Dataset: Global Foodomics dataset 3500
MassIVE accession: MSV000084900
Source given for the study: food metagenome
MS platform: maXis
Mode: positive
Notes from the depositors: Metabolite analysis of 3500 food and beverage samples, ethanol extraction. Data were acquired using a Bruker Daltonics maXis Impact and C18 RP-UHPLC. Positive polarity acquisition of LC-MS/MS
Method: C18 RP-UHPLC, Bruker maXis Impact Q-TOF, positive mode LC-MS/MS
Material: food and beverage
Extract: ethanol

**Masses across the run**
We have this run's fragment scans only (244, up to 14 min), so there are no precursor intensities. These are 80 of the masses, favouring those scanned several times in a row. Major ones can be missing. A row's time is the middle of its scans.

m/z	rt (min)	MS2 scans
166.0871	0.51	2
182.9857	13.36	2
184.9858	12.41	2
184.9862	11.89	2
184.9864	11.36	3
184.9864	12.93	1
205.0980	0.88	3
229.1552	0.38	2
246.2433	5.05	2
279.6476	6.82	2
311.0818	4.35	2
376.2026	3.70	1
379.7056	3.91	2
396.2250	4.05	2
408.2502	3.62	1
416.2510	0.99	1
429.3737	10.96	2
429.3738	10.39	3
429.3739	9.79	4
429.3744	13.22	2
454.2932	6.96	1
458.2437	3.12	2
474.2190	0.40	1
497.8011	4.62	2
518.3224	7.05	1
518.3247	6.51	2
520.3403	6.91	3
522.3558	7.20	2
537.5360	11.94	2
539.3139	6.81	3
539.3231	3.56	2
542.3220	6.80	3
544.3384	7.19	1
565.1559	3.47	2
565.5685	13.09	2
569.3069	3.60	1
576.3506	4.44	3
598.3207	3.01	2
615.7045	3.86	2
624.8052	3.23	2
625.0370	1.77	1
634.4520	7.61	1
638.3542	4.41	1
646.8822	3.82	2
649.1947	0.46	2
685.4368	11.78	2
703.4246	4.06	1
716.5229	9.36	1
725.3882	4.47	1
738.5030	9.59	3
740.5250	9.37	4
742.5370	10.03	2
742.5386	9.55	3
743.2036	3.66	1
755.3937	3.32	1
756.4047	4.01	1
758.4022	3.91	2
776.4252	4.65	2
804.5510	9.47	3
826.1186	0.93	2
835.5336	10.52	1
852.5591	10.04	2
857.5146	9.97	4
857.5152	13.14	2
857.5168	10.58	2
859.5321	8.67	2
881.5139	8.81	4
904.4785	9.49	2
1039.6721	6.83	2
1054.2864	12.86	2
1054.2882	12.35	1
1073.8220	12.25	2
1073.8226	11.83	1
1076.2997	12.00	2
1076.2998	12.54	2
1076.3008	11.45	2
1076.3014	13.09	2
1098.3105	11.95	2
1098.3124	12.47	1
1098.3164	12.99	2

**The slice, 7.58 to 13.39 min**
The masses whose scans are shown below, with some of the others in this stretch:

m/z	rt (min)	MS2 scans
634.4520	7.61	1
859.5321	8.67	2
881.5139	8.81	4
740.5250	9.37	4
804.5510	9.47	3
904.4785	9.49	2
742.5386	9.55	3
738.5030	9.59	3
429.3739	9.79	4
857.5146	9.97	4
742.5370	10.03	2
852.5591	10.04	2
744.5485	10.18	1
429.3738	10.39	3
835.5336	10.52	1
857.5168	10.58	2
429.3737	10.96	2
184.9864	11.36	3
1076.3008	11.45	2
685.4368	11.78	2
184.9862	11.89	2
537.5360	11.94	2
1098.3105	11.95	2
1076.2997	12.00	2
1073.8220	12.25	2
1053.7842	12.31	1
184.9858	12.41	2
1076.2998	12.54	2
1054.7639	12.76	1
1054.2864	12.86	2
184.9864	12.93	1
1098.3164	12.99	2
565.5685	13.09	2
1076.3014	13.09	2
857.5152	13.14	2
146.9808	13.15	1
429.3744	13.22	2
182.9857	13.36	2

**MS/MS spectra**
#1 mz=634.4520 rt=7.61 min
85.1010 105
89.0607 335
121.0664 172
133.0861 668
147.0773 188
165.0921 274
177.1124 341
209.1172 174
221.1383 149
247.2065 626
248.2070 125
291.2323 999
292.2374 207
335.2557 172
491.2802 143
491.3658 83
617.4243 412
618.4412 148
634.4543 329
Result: Formula C33H60O10, ion [M+NH4]+. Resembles Nonoxynol-9 (CCCCCCCCCc1ccc(OCCOCCOCCOCCOCCOCCOCCOCCOCCO)cc1) but not peak for peak; possibly an isomer. Compound class: Benzenoids / Phenol ethers.
Assigned peaks:
  85.1010 C6H13+
  89.0607 C4H9O2+
  133.0861 C6H13O3+
  165.0921 C10H13O2+
  177.1124 C8H17O4+
  209.1172 C12H17O3+
  221.1383 C10H21O5+
  247.2065 C17H27O+
  291.2323 C19H31O2+
  634.4543 C33H64NO10+ (precursor)

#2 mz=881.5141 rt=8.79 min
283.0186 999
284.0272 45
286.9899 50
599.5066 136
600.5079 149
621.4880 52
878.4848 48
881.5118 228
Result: Ion C45H79NaO13P+, likely [M+Na]+ of C45H79O13P; structure open. Confidence 0.98. Class: Glycerophospholipids.
Assigned peaks:
  283.0186 C6H13NaO9P+
  881.5118 C45H79NaO13P+ (precursor)

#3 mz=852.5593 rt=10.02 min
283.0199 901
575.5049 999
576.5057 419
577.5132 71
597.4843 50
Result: Ion formula probably C43H83NO13P+. Confidence 0.54.
Assigned peaks:
  575.5049 C37H67O4+
  597.4843 C32H70O7P+

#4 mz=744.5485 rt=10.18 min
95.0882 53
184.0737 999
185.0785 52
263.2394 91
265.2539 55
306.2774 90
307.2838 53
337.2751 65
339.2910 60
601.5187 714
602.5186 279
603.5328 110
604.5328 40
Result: Ion formula C41H79NO8P+; adduct and structure open. Confidence 0.99. Class: Glycerophospholipids.
Assigned peaks:
  184.0737 C5H15NO4P+
  263.2394 C18H31O+
  265.2539 C18H33O+
  337.2751 C21H37O3+
  339.2910 C21H39O3+
  601.5187 C39H69O4+
  602.5186 C38H68NO4+
  604.5328 C38H70NO4+

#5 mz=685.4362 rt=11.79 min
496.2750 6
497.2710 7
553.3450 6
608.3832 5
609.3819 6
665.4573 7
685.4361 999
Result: Ion formula probably C42H63NaO4P+. Another ion of the same compound would help confirm this.

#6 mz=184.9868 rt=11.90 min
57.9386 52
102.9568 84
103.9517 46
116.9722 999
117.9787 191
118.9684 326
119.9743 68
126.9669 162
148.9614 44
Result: Likely inorganic or metal-containing ion. Confidence 0.80.

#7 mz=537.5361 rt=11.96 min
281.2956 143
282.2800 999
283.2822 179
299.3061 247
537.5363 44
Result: [M+H]+ of C34H68N2O2; a weak lead is N-[2-(hexadecanoylamino)ethyl]hexadecanamide, CCCCCCCCCCCCCCCC(=O)NCCNC(=O)CCCCCCCCCCCCCCC or something close to it. Confidence 0.68.
Assigned peaks:
  281.2956 C18H37N2+
  282.2800 C18H36NO+
  299.3061 C18H39N2O+
  537.5363 C34H69N2O2+ (precursor)

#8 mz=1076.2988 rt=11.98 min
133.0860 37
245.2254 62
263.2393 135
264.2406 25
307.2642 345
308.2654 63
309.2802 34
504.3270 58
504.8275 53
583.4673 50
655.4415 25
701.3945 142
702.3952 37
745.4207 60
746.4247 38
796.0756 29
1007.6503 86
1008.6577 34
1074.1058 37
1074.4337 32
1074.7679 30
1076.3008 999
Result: Unknown.

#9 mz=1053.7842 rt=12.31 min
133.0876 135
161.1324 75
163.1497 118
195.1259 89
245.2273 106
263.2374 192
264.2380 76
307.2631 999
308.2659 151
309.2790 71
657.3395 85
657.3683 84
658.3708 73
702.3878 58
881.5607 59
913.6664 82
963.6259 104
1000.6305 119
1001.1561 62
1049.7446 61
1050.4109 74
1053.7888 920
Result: By mass alone: 163.1497 C12H19+, 161.1324 C12H17+.

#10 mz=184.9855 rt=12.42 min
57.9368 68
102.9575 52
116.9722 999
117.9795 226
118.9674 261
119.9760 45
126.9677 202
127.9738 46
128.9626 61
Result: Likely inorganic or metal-containing ion. Confidence 0.80.

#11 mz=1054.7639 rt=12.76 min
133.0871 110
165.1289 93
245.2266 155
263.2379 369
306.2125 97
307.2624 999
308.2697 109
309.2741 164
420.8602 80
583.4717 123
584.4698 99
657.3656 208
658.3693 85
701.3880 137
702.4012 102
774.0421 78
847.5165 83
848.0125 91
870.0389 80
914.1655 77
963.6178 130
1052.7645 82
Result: By mass alone: 165.1289 C11H17O+, 133.0871 C6H13O3+.

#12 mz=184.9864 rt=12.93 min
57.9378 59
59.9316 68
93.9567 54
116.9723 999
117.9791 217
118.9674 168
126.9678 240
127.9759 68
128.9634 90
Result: Likely inorganic or metal-containing ion. Confidence 0.80.

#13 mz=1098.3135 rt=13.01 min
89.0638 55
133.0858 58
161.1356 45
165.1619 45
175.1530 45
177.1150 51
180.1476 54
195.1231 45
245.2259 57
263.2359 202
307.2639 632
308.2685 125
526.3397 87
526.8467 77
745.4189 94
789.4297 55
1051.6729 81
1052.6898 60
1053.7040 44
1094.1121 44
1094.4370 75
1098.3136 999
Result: Unknown.

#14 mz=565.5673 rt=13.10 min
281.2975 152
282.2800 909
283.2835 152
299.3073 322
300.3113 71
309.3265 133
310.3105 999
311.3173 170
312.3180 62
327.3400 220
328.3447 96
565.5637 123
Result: [M+H]+ of C36H72N2O2; a weak lead is N-[2-(hexadecanoylamino)ethyl]octadecanamide, CCCCCCCCCCCCCCCCCC(=O)NCCNC(=O)CCCCCCCCCCCCCCC or something close to it. Confidence 0.55.
Assigned peaks:
  281.2975 C18H37N2+
  282.2800 C18H36NO+
  299.3073 C18H39N2O+
  309.3265 C20H41N2+
  310.3105 C20H40NO+
  327.3400 C20H43N2O+
  565.5637 C36H73N2O2+ (precursor)

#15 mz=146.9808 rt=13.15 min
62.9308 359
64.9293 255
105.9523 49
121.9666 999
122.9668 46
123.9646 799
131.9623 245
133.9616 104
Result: Likely inorganic or metal-containing ion. Confidence 0.80.

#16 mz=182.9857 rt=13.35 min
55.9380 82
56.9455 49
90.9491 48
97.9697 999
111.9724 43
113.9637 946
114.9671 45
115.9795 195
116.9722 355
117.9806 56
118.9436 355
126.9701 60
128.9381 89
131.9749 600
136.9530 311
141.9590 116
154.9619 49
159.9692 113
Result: Likely inorganic or metal-containing ion. Confidence 0.80.

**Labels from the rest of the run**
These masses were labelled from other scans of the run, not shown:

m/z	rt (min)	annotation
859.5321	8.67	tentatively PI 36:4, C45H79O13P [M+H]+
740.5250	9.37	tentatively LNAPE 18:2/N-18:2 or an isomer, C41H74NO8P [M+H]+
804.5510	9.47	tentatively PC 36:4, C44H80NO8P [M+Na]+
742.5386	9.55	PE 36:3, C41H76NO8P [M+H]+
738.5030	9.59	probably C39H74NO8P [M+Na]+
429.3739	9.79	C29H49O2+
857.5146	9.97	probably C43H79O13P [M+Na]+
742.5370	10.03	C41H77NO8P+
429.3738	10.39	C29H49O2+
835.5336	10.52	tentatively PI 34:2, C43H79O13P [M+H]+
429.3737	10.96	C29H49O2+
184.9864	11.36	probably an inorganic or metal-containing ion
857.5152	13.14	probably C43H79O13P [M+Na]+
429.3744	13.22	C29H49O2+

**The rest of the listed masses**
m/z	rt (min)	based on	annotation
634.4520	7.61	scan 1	tentatively Nonoxynol-9 or an isomer, C33H60O10 [M+NH4]+, usually a lab contaminant
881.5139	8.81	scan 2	probably C45H79O13P [M+Na]+
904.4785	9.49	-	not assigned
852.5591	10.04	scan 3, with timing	probably [M+NH4]+ of the molecule that gives 857.5146 (C43H79O13P)
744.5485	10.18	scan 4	C41H79NO8P+
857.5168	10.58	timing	probably [M+Na]+ of the molecule that gives 835.5336 (tentatively PI 34:2)
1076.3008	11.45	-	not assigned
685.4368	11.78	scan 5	tentatively C42H63NaO4P+
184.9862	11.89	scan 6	probably an inorganic or metal-containing ion
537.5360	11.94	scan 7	tentatively N-[2-(hexadecanoylamino)ethyl]hexadecanamide or an isomer, C34H68N2O2 [M+H]+, usually a lab contaminant
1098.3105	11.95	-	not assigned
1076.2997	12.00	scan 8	not assigned
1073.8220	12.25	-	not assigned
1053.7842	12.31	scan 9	not assigned
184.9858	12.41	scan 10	probably an inorganic or metal-containing ion
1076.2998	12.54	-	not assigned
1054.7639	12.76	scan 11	not assigned
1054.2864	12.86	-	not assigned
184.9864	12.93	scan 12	probably an inorganic or metal-containing ion
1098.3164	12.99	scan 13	not assigned
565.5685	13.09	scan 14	tentatively N-[2-(hexadecanoylamino)ethyl]octadecanamide or an isomer, C36H72N2O2 [M+H]+, usually a lab contaminant
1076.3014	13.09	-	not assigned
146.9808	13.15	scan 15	probably an inorganic or metal-containing ion
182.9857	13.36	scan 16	probably an inorganic or metal-containing ion

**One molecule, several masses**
- At 9.97 min, 2 masses probably come from one molecule, C43H79O13P: 857.5146 [M+Na]+ and 852.5591 [M+NH4]+.
- At 10.52 min, 2 masses probably come from one molecule, tentatively PI 34:2 (C43H79O13P): 835.5336 [M+H]+ and 857.5168 [M+Na]+.